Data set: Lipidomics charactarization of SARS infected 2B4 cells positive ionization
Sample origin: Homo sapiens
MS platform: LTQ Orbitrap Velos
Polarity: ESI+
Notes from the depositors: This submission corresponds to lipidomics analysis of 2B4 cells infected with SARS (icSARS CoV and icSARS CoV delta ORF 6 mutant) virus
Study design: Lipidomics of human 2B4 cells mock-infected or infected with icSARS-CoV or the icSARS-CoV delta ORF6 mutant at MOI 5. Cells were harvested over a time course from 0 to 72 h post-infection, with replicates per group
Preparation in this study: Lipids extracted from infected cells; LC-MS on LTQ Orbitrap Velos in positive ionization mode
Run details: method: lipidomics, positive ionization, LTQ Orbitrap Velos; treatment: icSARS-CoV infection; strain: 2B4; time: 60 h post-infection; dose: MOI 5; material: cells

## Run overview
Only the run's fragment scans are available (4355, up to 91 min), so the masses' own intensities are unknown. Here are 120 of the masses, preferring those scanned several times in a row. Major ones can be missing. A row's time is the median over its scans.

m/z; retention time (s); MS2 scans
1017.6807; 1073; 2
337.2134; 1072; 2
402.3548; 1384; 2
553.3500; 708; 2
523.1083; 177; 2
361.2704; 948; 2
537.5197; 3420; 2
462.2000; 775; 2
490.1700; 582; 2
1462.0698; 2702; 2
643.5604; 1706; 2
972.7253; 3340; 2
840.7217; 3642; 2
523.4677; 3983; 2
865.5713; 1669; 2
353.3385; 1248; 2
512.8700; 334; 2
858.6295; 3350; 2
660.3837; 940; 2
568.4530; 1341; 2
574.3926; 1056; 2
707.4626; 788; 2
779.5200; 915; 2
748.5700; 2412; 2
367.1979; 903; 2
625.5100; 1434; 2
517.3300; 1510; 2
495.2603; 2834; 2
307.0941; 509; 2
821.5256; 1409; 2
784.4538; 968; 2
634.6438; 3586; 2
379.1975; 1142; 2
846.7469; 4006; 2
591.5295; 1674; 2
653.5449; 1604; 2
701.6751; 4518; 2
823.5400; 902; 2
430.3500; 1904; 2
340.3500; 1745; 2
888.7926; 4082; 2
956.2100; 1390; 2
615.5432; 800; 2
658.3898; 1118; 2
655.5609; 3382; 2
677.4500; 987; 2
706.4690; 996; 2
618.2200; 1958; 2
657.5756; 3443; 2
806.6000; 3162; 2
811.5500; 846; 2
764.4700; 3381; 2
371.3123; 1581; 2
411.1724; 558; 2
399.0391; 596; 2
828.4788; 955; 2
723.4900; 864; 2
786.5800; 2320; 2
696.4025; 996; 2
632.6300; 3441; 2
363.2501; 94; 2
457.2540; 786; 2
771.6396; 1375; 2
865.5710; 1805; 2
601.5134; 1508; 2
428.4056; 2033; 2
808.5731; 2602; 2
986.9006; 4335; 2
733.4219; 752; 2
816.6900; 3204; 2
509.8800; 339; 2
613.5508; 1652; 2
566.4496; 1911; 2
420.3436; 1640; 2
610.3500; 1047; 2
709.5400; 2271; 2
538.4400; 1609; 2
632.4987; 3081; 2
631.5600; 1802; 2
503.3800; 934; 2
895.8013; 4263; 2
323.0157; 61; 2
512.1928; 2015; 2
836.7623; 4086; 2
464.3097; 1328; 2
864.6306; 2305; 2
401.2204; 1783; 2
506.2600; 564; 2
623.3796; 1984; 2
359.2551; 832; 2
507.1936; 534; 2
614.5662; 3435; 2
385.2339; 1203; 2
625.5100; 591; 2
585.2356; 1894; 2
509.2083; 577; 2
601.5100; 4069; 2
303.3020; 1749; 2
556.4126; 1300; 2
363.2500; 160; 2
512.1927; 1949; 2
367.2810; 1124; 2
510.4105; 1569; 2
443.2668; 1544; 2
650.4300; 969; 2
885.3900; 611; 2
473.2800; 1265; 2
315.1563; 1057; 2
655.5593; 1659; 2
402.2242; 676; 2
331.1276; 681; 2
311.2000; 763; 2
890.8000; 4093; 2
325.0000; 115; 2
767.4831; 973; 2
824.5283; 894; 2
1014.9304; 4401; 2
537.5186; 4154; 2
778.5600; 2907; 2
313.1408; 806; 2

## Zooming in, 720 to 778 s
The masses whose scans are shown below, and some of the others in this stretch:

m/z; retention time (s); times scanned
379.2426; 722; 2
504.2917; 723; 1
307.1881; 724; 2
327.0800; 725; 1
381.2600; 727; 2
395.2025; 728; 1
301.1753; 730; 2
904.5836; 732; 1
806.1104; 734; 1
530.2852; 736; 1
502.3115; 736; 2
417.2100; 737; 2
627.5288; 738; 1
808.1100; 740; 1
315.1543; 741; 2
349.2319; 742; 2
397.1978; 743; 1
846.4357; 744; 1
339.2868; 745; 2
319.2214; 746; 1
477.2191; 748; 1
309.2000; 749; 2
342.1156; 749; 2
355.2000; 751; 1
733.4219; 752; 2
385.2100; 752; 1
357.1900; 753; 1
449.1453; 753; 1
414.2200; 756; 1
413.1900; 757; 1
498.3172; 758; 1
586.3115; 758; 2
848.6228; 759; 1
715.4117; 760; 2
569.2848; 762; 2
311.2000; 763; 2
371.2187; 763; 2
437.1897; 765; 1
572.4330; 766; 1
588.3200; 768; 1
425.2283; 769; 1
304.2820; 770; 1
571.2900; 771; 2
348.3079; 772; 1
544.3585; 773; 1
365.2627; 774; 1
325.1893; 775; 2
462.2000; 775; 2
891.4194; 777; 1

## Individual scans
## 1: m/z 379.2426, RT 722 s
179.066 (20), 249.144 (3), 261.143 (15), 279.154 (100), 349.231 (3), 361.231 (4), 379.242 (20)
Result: Tentative composition C20H36NaO5+.
Assigned peaks: 179.066 C8H12NaO3+ | 261.143 C14H22NaO3+ (C6H14O2 lost) | 279.154 C14H24NaO4+ (C6H12O lost) | 379.242 precursor

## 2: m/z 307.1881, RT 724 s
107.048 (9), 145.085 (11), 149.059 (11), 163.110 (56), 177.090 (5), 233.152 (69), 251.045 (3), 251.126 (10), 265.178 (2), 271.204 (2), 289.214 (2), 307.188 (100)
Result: The ion is C18H27O4+.
Assigned peaks: 107.048 C7H7O+ | 145.085 C7H13O3+ (C11H14O lost) | 149.059 C9H9O2+ (C9H18O2 lost) | 163.110 C11H15O+ (C7H12O3 lost) | 177.090 C11H13O2+ (C7H14O2 lost) | 233.152 C15H21O2+ (C3H6O2 lost) | 251.126 C14H19O4+ (C4H8 lost) | 307.188 precursor

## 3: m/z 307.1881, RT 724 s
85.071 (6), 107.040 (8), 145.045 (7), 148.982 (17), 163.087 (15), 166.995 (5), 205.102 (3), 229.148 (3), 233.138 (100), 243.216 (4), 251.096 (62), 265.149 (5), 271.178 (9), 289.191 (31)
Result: The ion is C18H27O4+. This scan alone may not settle the call. Much of the strong signal is not assigned to this ion.

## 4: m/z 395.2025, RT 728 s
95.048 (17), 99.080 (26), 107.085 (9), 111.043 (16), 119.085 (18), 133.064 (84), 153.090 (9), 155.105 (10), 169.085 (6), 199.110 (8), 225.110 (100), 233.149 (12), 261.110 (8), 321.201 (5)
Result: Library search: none. Candidate ion formulas, none certain: C21H31O7+, score 0.59. Top candidate: [M+H]+ of C21H30O7. Assuming C21H31O7+: peaks explained: 261.110 C15H17O4+, 225.110 C12H17O4+, 199.110 C14H15O+, 169.085 C9H13O3+, 155.105 C9H15O2+, 153.090 C9H13O2+, 133.064 C9H9O+, 119.085 C9H11+, 111.043 C6H7O2+, 107.085 C8H11+, 99.080 C6H11O+, 95.048 C6H7O+.

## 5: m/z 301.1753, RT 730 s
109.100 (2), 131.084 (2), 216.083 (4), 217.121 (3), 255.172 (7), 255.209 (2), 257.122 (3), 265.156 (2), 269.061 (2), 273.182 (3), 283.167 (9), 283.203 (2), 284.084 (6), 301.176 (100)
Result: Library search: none. No formula scored well. By mass alone: 131.084 C10H11+, 109.100 C8H13+.

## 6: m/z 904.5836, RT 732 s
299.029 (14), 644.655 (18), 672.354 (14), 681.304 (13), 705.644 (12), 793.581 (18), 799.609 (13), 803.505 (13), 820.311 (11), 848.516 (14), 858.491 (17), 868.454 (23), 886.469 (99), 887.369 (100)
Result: Tentative composition C47H87NO13P+.

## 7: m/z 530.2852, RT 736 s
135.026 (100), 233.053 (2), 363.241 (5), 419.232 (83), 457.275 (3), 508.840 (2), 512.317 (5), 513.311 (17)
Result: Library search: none. Candidate ion formulas, none certain: C25H44N3O7S+, score 0.17.

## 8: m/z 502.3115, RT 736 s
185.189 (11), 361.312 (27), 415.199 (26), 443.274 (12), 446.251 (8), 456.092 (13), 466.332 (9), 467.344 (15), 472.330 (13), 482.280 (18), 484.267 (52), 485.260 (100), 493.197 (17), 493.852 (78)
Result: Tentative composition C29H44NO6+. This scan alone may not settle the call. Much of the strong signal is not assigned to this ion.

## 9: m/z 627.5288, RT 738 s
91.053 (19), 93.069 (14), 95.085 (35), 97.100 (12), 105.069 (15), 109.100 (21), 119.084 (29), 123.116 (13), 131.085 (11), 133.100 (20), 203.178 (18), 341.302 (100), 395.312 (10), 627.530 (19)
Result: C41H71O4+; most likely C41H72O5 as [M+H-H2O]+. No structure assigned. Likely class: Glycerolipids.
Assigned peaks: 91.053 C7H7+ | 93.069 C7H9+ | 95.085 C7H11+ | 97.100 C7H13+ | 105.069 C8H9+ | 109.100 C8H13+ | 119.084 C9H11+ | 123.116 C9H15+ | 131.085 C10H11+ | 133.100 C10H13+ | 203.178 C15H23+ | 341.302 C21H41O3+ | 395.312 C24H43O4+ | 627.530 precursor

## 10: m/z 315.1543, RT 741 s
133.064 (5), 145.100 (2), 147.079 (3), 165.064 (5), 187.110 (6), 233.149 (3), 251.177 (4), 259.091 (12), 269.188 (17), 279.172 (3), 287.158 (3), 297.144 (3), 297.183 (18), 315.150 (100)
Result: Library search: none. No formula scored well. Neutral losses: H2O to 297.144, C4H8 to 259.091. By mass alone: 145.100 C11H13+.

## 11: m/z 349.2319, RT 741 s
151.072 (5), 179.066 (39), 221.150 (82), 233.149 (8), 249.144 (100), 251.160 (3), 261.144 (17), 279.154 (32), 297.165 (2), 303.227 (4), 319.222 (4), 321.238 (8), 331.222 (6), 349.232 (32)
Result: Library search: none. Candidate ion formulas, none certain: C19H34NaO4+, score 0.36.

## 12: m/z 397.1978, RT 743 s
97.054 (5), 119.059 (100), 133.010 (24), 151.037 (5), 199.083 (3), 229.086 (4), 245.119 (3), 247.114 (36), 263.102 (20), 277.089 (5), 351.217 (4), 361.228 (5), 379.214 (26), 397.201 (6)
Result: Tentative composition C24H29O5+. This scan alone may not settle the call. Much of the strong signal is not assigned to this ion.

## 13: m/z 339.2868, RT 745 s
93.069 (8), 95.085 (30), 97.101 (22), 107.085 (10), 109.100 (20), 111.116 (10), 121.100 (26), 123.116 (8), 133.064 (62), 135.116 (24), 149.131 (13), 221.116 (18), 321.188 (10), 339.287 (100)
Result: C21H39O3+; most likely C21H40O4 as [M+H-H2O]+. No structure assigned.
Assigned peaks: 93.069 C7H9+ | 95.085 C7H11+ | 97.101 C7H13+ | 107.085 C8H11+ | 109.100 C8H13+ | 111.116 C8H15+ | 121.100 C9H13+ | 123.116 C9H15+ | 133.064 C9H9O+ | 135.116 C10H15+ | 149.131 C11H17+ (C10H22O3 lost) | 339.287 precursor

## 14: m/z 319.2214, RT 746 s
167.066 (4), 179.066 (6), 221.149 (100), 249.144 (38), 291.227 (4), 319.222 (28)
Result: C18H32NaO3+; most likely C18H32O3 as [M+Na]+. No structure assigned. This scan alone may not settle the call.
Assigned peaks: 179.066 C8H12NaO3+ (C10H20 lost) | 221.149 C12H22NaO2+ (C6H10O lost) | 249.144 C13H22NaO3+ (C5H10 lost) | 291.227 C17H32NaO2+ (CO lost) | 319.222 precursor

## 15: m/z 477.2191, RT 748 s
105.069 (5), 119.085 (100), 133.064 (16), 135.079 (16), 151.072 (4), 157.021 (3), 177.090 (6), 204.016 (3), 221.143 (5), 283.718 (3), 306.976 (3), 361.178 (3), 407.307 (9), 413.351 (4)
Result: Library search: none. No formula scored well. By mass alone: 135.079 C9H11O+, 119.085 C9H11+, 105.069 C8H9+.

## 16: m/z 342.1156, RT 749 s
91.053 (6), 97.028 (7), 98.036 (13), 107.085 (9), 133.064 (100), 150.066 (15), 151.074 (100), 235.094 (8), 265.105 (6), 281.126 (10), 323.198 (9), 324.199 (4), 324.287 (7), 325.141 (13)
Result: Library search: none. Candidate ion formulas, none certain: C15H20NO8+, score 0.60. Top candidate: [M+NH4]+ of C15H16O8. Assuming C15H20NO8+: fragments: 265.105 C14H17O5+, 235.094 C13H15O4+, 151.074 C9H11O2+, 133.064 C9H9O+, 107.085 C8H11+, 97.028 C5H5O2+, 91.053 C7H7+.

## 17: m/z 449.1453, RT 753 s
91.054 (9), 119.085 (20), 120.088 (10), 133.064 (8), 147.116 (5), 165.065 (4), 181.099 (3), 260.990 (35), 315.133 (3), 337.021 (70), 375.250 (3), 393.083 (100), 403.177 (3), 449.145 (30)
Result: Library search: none. Candidate ion formulas, none certain: C20H25N4O6S+, score 0.64. Top candidate: [M+H]+ of C20H24N4O6S. Assuming C20H25N4O6S+: assigned product ions: 393.083 C16H17N4O6S+, 337.021 C12H9N4O6S+, 260.990 C6H5N4O6S+, 165.065 C8H9N2O2+, 147.116 C11H15+, 133.064 C9H9O+, 119.085 C9H11+, 91.054 C7H7+. Neutral losses: C4H8 to 393.083.

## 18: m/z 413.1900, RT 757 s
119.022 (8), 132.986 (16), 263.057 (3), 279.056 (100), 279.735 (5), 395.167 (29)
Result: Tentative composition C22H30NaO6+. This scan alone may not settle the call. Much of the strong signal is not assigned to this ion.

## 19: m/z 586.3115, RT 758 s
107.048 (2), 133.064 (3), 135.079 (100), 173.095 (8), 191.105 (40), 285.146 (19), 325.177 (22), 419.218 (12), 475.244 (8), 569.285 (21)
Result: C36H44NO6+; most likely C36H40O6 as [M+NH4]+. No structure assigned. Likely class: Benzene and substituted derivatives.
Assigned peaks: 135.079 C9H11O+ | 173.095 C12H13O+ | 191.105 C12H15O2+ | 285.146 C18H21O3+ | 325.177 C21H25O3+ | 419.218 C27H31O4+ (C9H13NO2 lost) | 475.244 C30H35O5+ (C6H9NO lost) | 569.285 C36H41O6+ (NH3 lost)
Structure candidates for C36H40O6 [M+NH4]+, most likely first: CC(C)(c1ccc(O)cc1)c1ccc(OCC(O)COc2ccc(C(C)(C)c3ccc(OCC4CO4)cc3)cc2)cc1 (22%) | CC1(C)c2ccc(cc2)OCC(O)COc2ccc(cc2)C(C)(C)c2ccc(cc2)OCC(O)COc2ccc1cc2 (22%) | other (56%)

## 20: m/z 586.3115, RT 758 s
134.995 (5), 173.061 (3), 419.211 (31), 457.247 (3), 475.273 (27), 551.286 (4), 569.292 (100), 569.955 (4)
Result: The ion is C36H44NO6+. This scan alone may not settle the call.

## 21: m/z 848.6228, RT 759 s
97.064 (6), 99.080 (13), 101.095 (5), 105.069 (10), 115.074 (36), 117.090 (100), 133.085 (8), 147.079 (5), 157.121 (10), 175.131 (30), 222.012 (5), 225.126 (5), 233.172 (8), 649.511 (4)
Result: [M+NH4]+ of C42H86O15, probably CC(O)COC(C)COC(C)COC(C)COC(C)COC(C)COC(C)COC(C)COC(C)COC(C)COC(C)COC(C)COC(C)COC(C)CO. Likely class: Organooxygen compounds.
Assigned peaks: 97.064 C6H9O+ | 99.080 C6H11O+ | 101.095 C6H13O+ | 105.069 C8H9+ | 115.074 C6H11O2+ | 117.090 C6H13O2+ | 133.085 C6H13O3+ | 147.079 C10H11O+ | 157.121 C9H17O2+ | 175.131 C9H19O3+ | 225.126 C16H17O+ | 233.172 C12H25O4+
Structure candidates for C42H86O15 [M+NH4]+, most likely first: CC(O)COC(C)COC(C)COC(C)COC(C)COC(C)COC(C)COC(C)COC(C)COC(C)COC(C)COC(C)COC(C)COC(C)CO (77%) | other (23%)

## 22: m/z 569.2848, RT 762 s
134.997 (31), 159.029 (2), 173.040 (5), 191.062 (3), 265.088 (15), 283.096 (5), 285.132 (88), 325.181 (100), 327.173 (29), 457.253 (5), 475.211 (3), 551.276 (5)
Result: Elutes with scan 19, and together they fit one molecule, C36H40O6, as [M+NH4]+ there and [M+H]+ here. That would make the ion C36H41O6+.

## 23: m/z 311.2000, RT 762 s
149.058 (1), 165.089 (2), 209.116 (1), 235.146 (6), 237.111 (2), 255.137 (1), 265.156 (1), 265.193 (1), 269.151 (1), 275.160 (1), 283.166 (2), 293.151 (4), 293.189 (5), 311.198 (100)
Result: Tentative composition C21H27O2+.
Assigned peaks: 149.058 C9H9O2+ (C12H18 lost) | 165.089 C10H13O2+ (C11H14 lost) | 235.146 C18H19+ (C3H8O2 lost) | 255.137 C17H19O2+ (C4H8 lost) | 265.156 C19H21O+ (C2H6O lost) | 265.193 C20H25+ (CH2O2 lost) | 269.151 C18H21O2+ (C3H6 lost) | 293.189 C21H25O+ (H2O lost) | 311.198 precursor
Structure candidates for C21H28O3 [M+H-H2O]+, most likely first: Nomegestrol, CC(=O)C1(O)CCC2C3C=C(C)C4=CC(=O)CCC4C3CCC21C (18%) | other (82%)

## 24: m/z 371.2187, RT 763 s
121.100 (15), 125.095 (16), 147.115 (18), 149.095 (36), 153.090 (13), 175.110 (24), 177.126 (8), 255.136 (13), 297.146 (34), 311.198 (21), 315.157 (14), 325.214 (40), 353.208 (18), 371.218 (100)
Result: The ion is C23H31O4+.
Assigned peaks: 121.100 C9H13+ | 125.095 C8H13O+ | 147.115 C11H15+ | 149.095 C10H13O+ | 153.090 C9H13O2+ | 175.110 C12H15O+ (C11H16O3 lost) | 177.126 C12H17O+ (C11H14O3 lost) | 255.136 C17H19O2+ (C6H12O2 lost) | 297.146 C19H21O3+ (C4H10O lost) | 311.198 C21H27O2+ (C2H4O2 lost) | 315.157 C19H23O4+ (C4H8 lost) | 325.214 C22H29O2+ (CH2O2 lost) | 353.208 C23H29O3+ (H2O lost) | 371.218 precursor

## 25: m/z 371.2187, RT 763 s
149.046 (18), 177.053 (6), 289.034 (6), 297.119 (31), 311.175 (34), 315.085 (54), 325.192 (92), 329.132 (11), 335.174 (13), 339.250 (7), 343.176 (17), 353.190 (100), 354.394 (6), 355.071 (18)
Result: Tentative composition C23H31O4+. This scan alone may not settle the call. Much of the strong signal is not assigned to this ion.

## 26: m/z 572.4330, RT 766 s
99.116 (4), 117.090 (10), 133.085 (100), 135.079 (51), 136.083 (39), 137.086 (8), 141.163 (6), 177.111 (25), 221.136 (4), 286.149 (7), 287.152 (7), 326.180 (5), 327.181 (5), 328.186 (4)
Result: C28H62NO10+; most likely C28H58O10 as [M+NH4]+. No structure assigned. Likely class: Organooxygen compounds.
Assigned peaks: 99.116 C7H15+ | 117.090 C6H13O2+ | 133.085 C6H13O3+ | 135.079 C9H11O+ | 141.163 C10H21+ | 177.111 C8H17O4+ | 221.136 C10H21O5+
Structure candidates for C28H58O10 [M+NH4]+, most likely first: CCCCCCCCCCOCCOCCOCCOCCOCCOCCOCCOCCOCCO (50%) | other (50%)

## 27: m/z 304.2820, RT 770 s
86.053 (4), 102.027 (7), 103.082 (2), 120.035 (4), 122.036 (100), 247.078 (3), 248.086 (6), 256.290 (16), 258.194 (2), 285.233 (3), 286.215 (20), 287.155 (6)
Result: The ion is C17H38NO3+. This scan alone may not settle the call.

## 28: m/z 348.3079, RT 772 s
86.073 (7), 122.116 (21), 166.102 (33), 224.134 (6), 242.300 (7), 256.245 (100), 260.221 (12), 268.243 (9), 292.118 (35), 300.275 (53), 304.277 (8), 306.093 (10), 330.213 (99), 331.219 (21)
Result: The ion is C19H42NO4+. This scan alone may not settle the call.

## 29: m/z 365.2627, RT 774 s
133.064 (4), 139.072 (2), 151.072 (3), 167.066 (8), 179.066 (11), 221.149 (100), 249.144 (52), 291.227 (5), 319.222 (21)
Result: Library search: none. Candidate ion formulas, none certain: C20H36F3O2+, score 0.27; C20H38NaO4+, score 0.13. Neutral losses: C2H6O to 319.222.

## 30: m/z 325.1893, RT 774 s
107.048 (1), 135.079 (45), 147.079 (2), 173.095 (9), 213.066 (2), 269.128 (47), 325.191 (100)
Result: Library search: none. Candidate ion formulas, none certain: C19H30ClO2+, score 0.14. Neutral losses: C4H8 to 269.128. By mass alone: 135.079 C9H11O+.

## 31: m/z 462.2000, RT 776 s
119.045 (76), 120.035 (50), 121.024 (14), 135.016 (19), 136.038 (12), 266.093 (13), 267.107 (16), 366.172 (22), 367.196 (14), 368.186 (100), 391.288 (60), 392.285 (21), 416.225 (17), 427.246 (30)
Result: Tentative composition C26H28N3O5+. This scan alone may not settle the call.

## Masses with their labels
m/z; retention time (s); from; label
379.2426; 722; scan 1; tentatively C20H36NaO5+
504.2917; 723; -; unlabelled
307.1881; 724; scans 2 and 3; C18H27O4+
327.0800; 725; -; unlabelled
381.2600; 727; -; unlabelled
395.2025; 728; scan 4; unlabelled
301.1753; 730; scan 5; unlabelled
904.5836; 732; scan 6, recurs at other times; tentatively C47H87NO13P+ (perhaps background, or a peak's tail)
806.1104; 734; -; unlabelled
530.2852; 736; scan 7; unlabelled
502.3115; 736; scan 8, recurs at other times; tentatively C29H44NO6+ (the spectrum may be mixed) (perhaps background, or a peak's tail)
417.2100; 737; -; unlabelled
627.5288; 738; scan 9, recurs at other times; probably C41H72O5 [M+H-H2O]+ (perhaps background, or a peak's tail)
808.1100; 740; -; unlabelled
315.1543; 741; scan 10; unlabelled
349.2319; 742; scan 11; unlabelled
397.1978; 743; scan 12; tentatively C24H29O5+ (the spectrum may be mixed)
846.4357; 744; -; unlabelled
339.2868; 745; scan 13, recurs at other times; probably C21H40O4 [M+H-H2O]+ (perhaps background, or a peak's tail)
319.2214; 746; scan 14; probably C18H32O3 [M+Na]+
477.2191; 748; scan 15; unlabelled
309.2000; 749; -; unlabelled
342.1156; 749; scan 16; unlabelled
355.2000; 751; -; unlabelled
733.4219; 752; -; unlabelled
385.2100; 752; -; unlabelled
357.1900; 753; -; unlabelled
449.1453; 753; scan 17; unlabelled
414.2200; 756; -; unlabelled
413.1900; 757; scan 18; tentatively C22H30NaO6+ (the spectrum may be mixed)
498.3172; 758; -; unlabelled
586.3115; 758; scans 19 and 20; probably C36H40O6 [M+NH4]+
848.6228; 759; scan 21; likely CC(O)COC(C)COC(C)COC(C)COC(C)COC(C)COC(C)COC(C)COC(C)COC(C)COC(C)COC(C)COC(C)COC(C)CO, C42H86O15 [M+NH4]+, usually a lab contaminant
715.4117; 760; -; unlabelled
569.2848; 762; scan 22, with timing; probably [M+H]+ of the molecule that gives 586.3115 (C36H40O6)
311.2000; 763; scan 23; tentatively C21H27O2+
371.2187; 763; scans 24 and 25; C23H31O4+
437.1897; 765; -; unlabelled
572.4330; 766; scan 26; probably C28H58O10 [M+NH4]+
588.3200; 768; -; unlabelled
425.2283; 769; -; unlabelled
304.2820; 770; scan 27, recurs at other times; probably C17H38NO3+ (perhaps background, or a peak's tail)
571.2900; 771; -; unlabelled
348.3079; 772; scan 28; probably C19H42NO4+
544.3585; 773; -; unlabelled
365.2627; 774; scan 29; unlabelled
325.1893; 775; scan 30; unlabelled
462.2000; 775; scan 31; tentatively C26H28N3O5+
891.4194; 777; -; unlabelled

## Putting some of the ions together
- At 758 s, 2 masses probably come from one molecule, C36H40O6: 586.3115 [M+NH4]+ and 569.2848 [M+H]+.